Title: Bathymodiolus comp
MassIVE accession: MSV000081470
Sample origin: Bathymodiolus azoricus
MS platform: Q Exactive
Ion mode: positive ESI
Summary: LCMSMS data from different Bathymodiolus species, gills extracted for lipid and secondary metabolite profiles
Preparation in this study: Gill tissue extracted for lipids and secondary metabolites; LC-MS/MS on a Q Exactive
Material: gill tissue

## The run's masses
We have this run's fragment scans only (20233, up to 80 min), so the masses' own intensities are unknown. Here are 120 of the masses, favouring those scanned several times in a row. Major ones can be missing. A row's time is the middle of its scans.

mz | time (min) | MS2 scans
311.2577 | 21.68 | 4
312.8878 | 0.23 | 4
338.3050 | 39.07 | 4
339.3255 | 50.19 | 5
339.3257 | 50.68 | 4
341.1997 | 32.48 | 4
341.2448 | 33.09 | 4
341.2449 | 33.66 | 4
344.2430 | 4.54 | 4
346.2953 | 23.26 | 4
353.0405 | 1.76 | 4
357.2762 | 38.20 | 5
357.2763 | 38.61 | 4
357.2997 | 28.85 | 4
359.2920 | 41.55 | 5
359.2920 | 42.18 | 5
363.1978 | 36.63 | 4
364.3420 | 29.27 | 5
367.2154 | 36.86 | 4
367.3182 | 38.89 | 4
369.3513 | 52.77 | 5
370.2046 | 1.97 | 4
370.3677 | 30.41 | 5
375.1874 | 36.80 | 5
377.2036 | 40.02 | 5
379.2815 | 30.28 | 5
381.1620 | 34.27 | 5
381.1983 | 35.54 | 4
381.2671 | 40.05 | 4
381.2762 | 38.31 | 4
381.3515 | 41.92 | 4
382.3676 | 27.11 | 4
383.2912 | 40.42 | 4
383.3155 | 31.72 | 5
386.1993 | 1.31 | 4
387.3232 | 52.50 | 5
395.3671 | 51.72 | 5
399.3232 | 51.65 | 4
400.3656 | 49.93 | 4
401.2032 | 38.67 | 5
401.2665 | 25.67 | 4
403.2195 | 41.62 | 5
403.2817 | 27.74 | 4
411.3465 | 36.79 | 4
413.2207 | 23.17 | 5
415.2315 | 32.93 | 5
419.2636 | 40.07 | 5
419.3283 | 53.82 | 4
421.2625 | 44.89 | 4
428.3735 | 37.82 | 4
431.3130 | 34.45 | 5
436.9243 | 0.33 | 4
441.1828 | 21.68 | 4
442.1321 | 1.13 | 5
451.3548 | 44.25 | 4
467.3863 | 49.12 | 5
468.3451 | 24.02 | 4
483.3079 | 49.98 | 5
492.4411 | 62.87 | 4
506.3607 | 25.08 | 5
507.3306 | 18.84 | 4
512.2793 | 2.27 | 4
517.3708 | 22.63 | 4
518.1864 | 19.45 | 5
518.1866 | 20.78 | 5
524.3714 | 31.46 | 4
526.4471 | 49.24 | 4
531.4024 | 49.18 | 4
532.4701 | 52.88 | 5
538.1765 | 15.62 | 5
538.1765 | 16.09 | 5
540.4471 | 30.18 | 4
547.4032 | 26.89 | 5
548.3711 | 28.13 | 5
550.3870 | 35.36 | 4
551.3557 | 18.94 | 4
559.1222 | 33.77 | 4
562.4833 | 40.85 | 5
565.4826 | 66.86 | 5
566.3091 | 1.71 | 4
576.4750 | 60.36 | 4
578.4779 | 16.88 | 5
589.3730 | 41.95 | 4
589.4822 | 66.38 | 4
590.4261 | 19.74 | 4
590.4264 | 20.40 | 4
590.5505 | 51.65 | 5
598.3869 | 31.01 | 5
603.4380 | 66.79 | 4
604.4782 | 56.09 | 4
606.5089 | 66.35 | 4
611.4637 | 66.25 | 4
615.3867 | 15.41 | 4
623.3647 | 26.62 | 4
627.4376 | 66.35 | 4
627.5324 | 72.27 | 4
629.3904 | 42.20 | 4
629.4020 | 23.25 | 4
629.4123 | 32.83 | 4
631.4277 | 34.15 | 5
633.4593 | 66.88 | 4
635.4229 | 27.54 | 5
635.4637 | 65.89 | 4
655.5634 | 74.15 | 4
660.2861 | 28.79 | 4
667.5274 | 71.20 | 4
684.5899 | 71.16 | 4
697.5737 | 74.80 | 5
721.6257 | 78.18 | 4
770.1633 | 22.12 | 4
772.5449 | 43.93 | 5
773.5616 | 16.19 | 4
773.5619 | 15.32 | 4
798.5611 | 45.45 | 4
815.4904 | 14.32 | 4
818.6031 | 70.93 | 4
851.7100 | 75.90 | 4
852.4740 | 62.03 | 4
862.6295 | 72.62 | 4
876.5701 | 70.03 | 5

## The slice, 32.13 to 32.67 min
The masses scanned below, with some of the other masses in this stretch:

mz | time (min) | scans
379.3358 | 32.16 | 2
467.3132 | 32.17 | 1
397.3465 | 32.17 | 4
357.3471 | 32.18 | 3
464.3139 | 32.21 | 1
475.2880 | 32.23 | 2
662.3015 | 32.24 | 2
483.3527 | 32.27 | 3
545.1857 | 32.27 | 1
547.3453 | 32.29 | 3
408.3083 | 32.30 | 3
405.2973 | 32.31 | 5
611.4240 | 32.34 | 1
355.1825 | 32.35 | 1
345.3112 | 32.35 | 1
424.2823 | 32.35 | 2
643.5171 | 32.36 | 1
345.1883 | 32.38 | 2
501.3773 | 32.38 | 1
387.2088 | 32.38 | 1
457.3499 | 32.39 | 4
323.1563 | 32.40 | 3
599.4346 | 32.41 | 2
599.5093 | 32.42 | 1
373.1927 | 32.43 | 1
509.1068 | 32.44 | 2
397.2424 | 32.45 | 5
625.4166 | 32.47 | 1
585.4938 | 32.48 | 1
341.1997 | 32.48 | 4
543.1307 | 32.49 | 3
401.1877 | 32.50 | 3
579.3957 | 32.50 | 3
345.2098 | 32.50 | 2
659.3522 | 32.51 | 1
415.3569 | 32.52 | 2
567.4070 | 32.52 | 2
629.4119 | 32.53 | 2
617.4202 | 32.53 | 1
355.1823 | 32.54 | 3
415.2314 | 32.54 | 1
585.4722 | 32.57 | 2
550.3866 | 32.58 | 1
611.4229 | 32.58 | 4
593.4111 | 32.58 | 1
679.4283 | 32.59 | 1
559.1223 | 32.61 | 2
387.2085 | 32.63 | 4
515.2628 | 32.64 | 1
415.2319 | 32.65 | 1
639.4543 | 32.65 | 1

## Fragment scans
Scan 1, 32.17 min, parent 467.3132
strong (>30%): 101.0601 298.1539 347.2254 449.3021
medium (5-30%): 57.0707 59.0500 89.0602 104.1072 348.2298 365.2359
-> Fragments with one fitting formula: 104.1072 C5H14NO+, 101.0601 C5H9O2+, 89.0602 C4H9O2+.

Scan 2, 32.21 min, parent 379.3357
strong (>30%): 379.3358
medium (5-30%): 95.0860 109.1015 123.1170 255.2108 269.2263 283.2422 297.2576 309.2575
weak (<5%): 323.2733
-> Composition C28H43+; not identified further. (p = 0.93).
Annotated peaks:
m/z 379.3358 C28H43+ precursor
m/z 323.2733 C24H35+ (loss of C4H8)
m/z 309.2575 C23H33+ (loss of C5H10)
m/z 297.2576 C22H33+ (loss of C6H10)
m/z 283.2422 C21H31+ (loss of C7H12)
m/z 269.2263 C20H29+
m/z 255.2108 C19H27+
m/z 123.1170 C9H15+
m/z 109.1015 C8H13+
m/z 95.0860 C7H11+

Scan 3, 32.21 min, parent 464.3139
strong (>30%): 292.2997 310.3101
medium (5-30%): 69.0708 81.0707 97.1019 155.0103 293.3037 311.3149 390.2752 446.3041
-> C23H47NO6P+; most likely C23H46NO6P as [M+H]+. No structure assigned. (p = 0.95).
Chance of each structure for C23H46NO6P [M+H]+:
13% CCCCCC=CCC=CCCCCCCCCNCCOP(=O)(O)OCC(O)CO (in silico)
87% none of these
Annotated peaks:
m/z 446.3041 C23H45NO5P+ (loss of H2O)
m/z 292.2997 C20H38N+
m/z 155.0103 C3H8O5P+
m/z 97.1019 C7H13+
m/z 81.0707 C6H9+
m/z 69.0708 C5H9+

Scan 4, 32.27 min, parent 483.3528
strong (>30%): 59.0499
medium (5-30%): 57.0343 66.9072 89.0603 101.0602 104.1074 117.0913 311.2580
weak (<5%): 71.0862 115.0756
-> [M+H]+ of C24H50O9; probably PPG (8), CC(O)COC(C)COC(C)COC(C)COC(C)COC(C)COC(C)COC(C)CO or a near isomer. (p = 0.81).
Chance of each structure for C24H50O9 [M+H]+:
21% PPG (8), CC(O)COC(C)COC(C)COC(C)COC(C)COC(C)COC(C)COC(C)CO
13% CC(O)COC(C)COC(C)COC(C)COCC(C)OCC(C)OCC(C)OCC(C)O
66% none of these
Annotated peaks:
m/z 117.0913 C6H13O2+
m/z 101.0602 C5H9O2+
m/z 89.0603 C4H9O2+
m/z 71.0862 C5H11+
m/z 59.0499 C3H7O+
m/z 57.0343 C3H5O+

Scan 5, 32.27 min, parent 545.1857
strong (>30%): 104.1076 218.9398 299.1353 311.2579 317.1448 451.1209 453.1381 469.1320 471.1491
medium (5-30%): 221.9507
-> Fragments with one fitting formula: 104.1076 C5H14NO+.

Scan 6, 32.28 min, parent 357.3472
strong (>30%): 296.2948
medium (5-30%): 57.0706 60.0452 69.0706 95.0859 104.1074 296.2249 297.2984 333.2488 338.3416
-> Ranked ion formulas (unconfirmed): C21H45N2O2+ 0.58. Top candidate: [M+H]+ of C21H44N2O2. Assuming C21H45N2O2+: fragments: 296.2948 C19H38NO+, 104.1074 C5H14NO+, 95.0859 C7H11+, 69.0706 C5H9+, 60.0452 C2H6NO+, 57.0706 C4H9+.

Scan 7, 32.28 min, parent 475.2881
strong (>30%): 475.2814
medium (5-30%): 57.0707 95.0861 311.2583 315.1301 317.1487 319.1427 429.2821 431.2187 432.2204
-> Fragments with one fitting formula: 95.0861 C7H11+.

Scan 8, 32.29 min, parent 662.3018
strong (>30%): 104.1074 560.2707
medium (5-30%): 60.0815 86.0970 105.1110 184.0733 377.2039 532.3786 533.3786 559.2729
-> Fragments with one fitting formula: 104.1074 C5H14NO+, 86.0970 C5H12N+, 60.0815 C3H10N+.

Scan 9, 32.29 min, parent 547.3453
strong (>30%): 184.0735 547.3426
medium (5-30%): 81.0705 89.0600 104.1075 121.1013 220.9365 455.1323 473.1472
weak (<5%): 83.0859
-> Fragments with one fitting formula: 121.1013 C9H13+, 104.1075 C5H14NO+, 89.0600 C4H9O2+, 83.0859 C6H11+, 81.0705 C6H9+.

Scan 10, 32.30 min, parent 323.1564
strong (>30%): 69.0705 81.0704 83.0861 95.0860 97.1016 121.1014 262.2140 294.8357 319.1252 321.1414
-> Fragments with one fitting formula: 121.1014 C9H13+, 97.1016 C7H13+, 95.0860 C7H11+, 83.0861 C6H11+, 81.0704 C6H9+, 69.0705 C5H9+.

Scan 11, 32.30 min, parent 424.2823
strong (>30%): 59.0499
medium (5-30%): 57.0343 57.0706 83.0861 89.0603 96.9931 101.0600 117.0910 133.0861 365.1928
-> Fragments with one fitting formula: 133.0861 C6H13O3+, 117.0910 C6H13O2+, 101.0600 C5H9O2+, 89.0603 C4H9O2+, 83.0861 C6H11+.

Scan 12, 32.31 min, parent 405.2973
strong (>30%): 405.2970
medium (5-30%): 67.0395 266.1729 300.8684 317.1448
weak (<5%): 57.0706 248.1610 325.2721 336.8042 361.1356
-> Composition C23H42NaO4+; not identified further. This ion alone may not settle the call.

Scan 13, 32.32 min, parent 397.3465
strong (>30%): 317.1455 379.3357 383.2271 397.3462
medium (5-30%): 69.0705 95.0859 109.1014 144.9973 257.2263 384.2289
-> C28H45O+; most likely C28H44O as [M+H]+. No structure assigned. (p = 0.74).
Chance of each structure for C28H44O [M+H]+:
7% Ergosterol, CC(C)C(C)C=CC(C)C1CCC2C3=CC=C4CC(O)CCC4(C)C3CCC21C
6% C=C(CCC(C=O)C1CCC2C3=CCC4CCCCC4(C)C3CCC21C)C(C)C
5% Vitamin D2, C=C1CCC(O)CC1=CC=C1CCCC2(C)C1CCC2C(C)C=CC(C)C(C)C
82% none of these
Annotated peaks:
m/z 397.3462 C28H45O+ precursor
m/z 379.3357 C28H43+ (loss of H2O)
m/z 257.2263 C19H29+
m/z 109.1014 C8H13+
m/z 95.0859 C7H11+
m/z 69.0705 C5H9+

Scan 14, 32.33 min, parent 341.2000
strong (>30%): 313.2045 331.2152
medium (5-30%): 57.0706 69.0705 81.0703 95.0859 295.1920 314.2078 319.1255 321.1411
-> Fragments with one fitting formula: 95.0859 C7H11+, 81.0703 C6H9+, 69.0705 C5H9+, 57.0706 C4H9+.

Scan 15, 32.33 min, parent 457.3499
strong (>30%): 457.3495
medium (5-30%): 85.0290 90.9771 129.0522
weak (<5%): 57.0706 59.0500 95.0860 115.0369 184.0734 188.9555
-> Fragments with one fitting formula: 95.0860 C7H11+, 85.0290 C4H5O2+, 57.0706 C4H9+.

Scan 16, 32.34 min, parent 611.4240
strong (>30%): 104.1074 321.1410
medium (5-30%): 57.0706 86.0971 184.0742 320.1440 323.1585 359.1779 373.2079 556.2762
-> Fragments with one fitting formula: 104.1074 C5H14NO+, 86.0971 C5H12N+, 57.0706 C4H9+.

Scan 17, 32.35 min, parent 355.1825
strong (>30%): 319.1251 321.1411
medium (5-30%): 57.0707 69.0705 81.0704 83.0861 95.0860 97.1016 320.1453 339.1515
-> Losses from the precursor: H2O + NH3 to 320.1453. Fragments with one fitting formula: 97.1016 C7H13+, 95.0860 C7H11+, 83.0861 C6H11+, 81.0704 C6H9+, 69.0705 C5H9+.

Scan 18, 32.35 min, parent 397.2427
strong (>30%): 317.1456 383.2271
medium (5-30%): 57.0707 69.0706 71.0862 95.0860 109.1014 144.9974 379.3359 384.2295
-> Fragments with one fitting formula: 109.1014 C8H13+, 95.0860 C7H11+, 71.0862 C5H11+, 69.0706 C5H9+.

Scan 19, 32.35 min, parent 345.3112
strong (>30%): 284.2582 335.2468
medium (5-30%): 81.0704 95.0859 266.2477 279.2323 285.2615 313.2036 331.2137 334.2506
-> Fragments with one fitting formula: 95.0859 C7H11+, 81.0704 C6H9+.

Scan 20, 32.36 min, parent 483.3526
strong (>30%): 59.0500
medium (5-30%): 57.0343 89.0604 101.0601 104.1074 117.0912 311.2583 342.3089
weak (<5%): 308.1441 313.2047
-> C24H51O9+; most likely C24H50O9 as [M+H]+. No structure assigned. (p = 0.83).
Annotated peaks:
m/z 117.0912 C6H13O2+
m/z 101.0601 C5H9O2+
m/z 89.0604 C4H9O2+
m/z 59.0500 C3H7O+
m/z 57.0343 C3H5O+

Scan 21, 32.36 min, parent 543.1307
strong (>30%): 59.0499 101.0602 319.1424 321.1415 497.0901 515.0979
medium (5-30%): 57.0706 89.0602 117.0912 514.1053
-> Losses from the precursor: C2H6O to 497.0901. Fragments with one fitting formula: 117.0912 C6H13O2+, 101.0602 C5H9O2+, 89.0602 C4H9O2+, 59.0499 C3H7O+, 57.0706 C4H9+.

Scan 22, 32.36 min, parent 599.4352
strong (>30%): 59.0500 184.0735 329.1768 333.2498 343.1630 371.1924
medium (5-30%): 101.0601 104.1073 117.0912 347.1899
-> Fragments with one fitting formula: 117.0912 C6H13O2+, 104.1073 C5H14NO+, 101.0601 C5H9O2+.

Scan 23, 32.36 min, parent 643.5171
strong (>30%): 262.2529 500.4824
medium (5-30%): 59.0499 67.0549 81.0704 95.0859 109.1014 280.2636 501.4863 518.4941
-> [M+H]+ of C36H71N2O5P; a weak lead is CCCCCCCCCC=CCCC=CC(O)C(COP(=O)(O)CCN)NC(=O)CCCCCCCCCCCCCCC or something close to it. (p = 0.52).
Chance of each structure for C36H71N2O5P [M+H]+:
38% CCCCCCCCCC=CCCC=CC(O)C(COP(=O)(O)CCN)NC(=O)CCCCCCCCCCCCCCC
62% none of these
Annotated peaks:
m/z 518.4941 C34H64NO2+
m/z 500.4824 C34H62NO+
m/z 280.2636 C18H34NO+
m/z 262.2529 C18H32N+
m/z 109.1014 C8H13+
m/z 95.0859 C7H11+
m/z 81.0704 C6H9+
m/z 67.0549 C5H7+
m/z 59.0499 C3H7O+

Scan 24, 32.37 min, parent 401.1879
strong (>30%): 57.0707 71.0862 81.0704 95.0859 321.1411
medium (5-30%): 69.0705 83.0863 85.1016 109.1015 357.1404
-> Fragments with one fitting formula: 109.1015 C8H13+, 95.0859 C7H11+, 85.1016 C6H13+, 83.0863 C6H11+, 81.0704 C6H9+, 71.0862 C5H11+, 69.0705 C5H9+.

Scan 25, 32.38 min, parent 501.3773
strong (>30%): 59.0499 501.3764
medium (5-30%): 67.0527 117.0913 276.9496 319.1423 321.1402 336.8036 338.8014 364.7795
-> Fragments with one fitting formula: 117.0913 C6H13O2+.

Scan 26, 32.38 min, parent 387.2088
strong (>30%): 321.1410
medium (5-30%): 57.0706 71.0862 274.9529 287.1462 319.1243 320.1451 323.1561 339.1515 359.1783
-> Fragments with one fitting formula: 71.0862 C5H11+.

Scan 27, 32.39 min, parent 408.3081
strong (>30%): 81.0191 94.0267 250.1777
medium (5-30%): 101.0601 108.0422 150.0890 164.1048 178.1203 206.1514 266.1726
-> Fragments with one fitting formula: 101.0601 C5H9O2+.

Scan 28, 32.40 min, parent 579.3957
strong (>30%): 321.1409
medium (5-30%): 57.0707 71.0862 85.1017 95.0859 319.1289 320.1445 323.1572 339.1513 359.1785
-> Fragments with one fitting formula: 95.0859 C7H11+, 85.1017 C6H13+, 71.0862 C5H11+.

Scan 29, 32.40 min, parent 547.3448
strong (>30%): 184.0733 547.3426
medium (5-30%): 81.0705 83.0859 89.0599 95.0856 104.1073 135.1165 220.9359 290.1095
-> Fragments with one fitting formula: 104.1073 C5H14NO+, 95.0856 C7H11+, 89.0599 C4H9O2+, 83.0859 C6H11+, 81.0705 C6H9+.

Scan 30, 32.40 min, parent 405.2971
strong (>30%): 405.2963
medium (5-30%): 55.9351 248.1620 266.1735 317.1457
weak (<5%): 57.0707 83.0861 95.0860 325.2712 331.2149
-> Best ion formula, uncertain: C23H42NaO4+. This ion alone may not settle the call.

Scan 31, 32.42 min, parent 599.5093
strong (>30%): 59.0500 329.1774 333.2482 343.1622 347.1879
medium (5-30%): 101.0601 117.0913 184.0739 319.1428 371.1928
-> Fragments with one fitting formula: 117.0913 C6H13O2+, 101.0601 C5H9O2+.

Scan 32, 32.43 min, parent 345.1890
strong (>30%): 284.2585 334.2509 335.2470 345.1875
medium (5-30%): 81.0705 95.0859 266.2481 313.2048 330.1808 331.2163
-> Fragments with one fitting formula: 95.0859 C7H11+, 81.0705 C6H9+.

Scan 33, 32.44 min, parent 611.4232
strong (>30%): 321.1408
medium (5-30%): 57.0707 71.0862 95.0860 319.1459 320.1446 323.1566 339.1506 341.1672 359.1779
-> Fragments with one fitting formula: 95.0860 C7H11+, 71.0862 C5H11+.

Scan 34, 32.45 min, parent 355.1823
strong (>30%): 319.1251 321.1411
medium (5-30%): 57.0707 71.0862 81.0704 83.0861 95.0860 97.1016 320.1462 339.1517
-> Losses from the precursor: H2O + NH3 to 320.1462. Fragments with one fitting formula: 97.1016 C7H13+, 95.0860 C7H11+, 83.0861 C6H11+, 81.0704 C6H9+, 71.0862 C5H11+.

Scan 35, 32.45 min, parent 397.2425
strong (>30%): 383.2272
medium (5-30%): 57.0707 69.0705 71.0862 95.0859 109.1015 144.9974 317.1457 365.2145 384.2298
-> Fragments with one fitting formula: 109.1015 C8H13+, 95.0859 C7H11+, 71.0862 C5H11+, 69.0705 C5H9+.

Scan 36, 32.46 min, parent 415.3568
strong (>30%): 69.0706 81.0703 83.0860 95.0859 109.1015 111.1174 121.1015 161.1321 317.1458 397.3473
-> C28H47O2+; most likely C28H46O2 as [M+H]+. No structure assigned. (p = 0.98).
Chance of each structure for C28H46O2 [M+H]+:
5% CC(C)CC=CC(C)(O)C1CCC2C3CC=C4CC(O)CCC4(CCCCC21C)C3
4% CC(CCC1(O)CCC1)C1CCC2C3CC=C4CC(C)(O)CCC4(C)C3CCC12C
4% C=C1C(=CC=C2CCCC3(C)C2CCC3C(C)CCCC(C)(C)O)CC(C)CC1O
87% none of these
Annotated peaks:
m/z 397.3473 C28H45O+ (loss of H2O)
m/z 161.1321 C12H17+
m/z 121.1015 C9H13+
m/z 111.1174 C8H15+
m/z 109.1015 C8H13+
m/z 95.0859 C7H11+
m/z 83.0860 C6H11+
m/z 81.0703 C6H9+
m/z 69.0706 C5H9+

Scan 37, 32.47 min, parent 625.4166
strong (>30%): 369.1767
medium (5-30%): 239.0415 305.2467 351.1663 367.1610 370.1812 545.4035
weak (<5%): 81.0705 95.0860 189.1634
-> Ranked ion formulas (unconfirmed): C32H57N4O8+ 0.17.

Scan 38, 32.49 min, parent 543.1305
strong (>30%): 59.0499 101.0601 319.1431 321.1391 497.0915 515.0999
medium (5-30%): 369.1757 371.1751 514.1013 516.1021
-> Losses from the precursor: C2H4 to 515.0999, C2H6O to 497.0915. Fragments with one fitting formula: 101.0601 C5H9O2+.

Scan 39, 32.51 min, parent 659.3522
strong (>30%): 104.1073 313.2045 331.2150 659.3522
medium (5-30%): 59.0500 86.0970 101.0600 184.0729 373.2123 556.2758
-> Fragments with one fitting formula: 104.1073 C5H14NO+, 101.0600 C5H9O2+, 86.0970 C5H12N+.

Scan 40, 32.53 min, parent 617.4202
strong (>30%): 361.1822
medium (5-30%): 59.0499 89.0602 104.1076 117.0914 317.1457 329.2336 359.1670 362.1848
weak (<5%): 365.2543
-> Fragments with one fitting formula: 117.0914 C6H13O2+, 104.1076 C5H14NO+, 89.0602 C4H9O2+.

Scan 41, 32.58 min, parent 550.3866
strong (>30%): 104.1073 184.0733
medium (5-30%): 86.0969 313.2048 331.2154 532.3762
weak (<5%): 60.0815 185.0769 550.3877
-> [M+H]+ of LPC 20:1, C28H56NO7P (rule-based lipid annotation).
Annotated peaks:
m/z 550.3877 C28H57NO7P+ precursor
m/z 532.3762 C28H55NO6P+ (loss of H2O)
m/z 184.0733 C5H15NO4P+
m/z 104.1073 C5H14NO+
m/z 86.0969 C5H12N+

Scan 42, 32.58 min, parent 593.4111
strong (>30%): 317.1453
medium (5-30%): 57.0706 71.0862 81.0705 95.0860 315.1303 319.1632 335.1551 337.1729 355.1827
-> Fragments with one fitting formula: 95.0860 C7H11+, 81.0705 C6H9+, 71.0862 C5H11+, 57.0706 C4H9+.

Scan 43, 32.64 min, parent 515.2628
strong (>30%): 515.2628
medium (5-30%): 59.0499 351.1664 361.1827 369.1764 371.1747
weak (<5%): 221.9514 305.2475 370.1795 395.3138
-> No confident match or formula.

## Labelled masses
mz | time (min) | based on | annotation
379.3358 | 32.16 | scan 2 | C28H43+
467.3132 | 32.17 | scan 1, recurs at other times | not assigned (perhaps background, or a peak's tail)
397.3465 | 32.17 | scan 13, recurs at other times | probably C28H44O [M+H]+ (perhaps background, or a peak's tail)
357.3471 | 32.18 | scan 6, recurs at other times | not assigned (perhaps background, or a peak's tail)
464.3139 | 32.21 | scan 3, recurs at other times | probably C23H46NO6P [M+H]+ (perhaps background, or a peak's tail)
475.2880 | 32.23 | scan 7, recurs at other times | not assigned (perhaps background, or a peak's tail)
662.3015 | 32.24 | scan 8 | not assigned
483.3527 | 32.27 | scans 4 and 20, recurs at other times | likely PPG (8) or an isomer, C24H50O9 [M+H]+, usually a lab contaminant (perhaps background, or a peak's tail)
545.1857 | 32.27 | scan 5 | not assigned
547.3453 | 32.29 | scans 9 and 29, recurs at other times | not assigned (perhaps background, or a peak's tail)
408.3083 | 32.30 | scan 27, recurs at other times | not assigned (perhaps background, or a peak's tail)
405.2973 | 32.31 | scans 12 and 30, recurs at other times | probably C23H42NaO4+ (perhaps background, or a peak's tail)
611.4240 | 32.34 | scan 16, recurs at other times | not assigned (perhaps background, or a peak's tail)
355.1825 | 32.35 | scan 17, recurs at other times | not assigned (perhaps background, or a peak's tail)
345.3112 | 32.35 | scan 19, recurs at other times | not assigned (perhaps background, or a peak's tail)
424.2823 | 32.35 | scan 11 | not assigned
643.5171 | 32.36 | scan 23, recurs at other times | tentatively CCCCCCCCCC=CCCC=CC(O)C(COP(=O)(O)CCN)NC(=O)CCCCCCCCCCCCCCC or an isomer, C36H71N2O5P [M+H]+ (perhaps background, or a peak's tail)
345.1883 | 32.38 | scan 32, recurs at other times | not assigned (perhaps background, or a peak's tail)
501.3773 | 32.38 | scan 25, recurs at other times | not assigned (perhaps background, or a peak's tail)
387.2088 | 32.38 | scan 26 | not assigned
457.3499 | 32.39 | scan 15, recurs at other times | not assigned (perhaps background, or a peak's tail)
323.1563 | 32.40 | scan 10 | not assigned
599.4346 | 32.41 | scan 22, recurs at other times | not assigned (perhaps background, or a peak's tail)
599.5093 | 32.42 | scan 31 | not assigned
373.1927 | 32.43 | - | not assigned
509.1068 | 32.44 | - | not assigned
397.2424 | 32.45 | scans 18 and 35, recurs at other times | not assigned (perhaps background, or a peak's tail)
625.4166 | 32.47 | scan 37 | not assigned
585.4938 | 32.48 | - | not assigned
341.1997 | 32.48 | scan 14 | not assigned
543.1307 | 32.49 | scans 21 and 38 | not assigned
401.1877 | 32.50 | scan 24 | not assigned
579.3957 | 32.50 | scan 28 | not assigned
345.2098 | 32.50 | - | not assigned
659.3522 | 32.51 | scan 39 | not assigned
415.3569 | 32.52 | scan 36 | probably C28H46O2 [M+H]+
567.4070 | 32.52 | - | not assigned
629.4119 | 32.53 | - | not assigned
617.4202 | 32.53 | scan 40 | not assigned
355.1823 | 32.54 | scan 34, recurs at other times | not assigned (perhaps background, or a peak's tail)
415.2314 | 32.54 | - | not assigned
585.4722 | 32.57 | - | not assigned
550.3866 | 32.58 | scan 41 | LPC 20:1, C28H56NO7P [M+H]+
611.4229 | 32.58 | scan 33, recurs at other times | not assigned (perhaps background, or a peak's tail)
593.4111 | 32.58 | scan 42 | not assigned
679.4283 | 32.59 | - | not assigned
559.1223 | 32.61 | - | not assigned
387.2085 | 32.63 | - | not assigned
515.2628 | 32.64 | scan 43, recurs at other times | not assigned (perhaps background, or a peak's tail)
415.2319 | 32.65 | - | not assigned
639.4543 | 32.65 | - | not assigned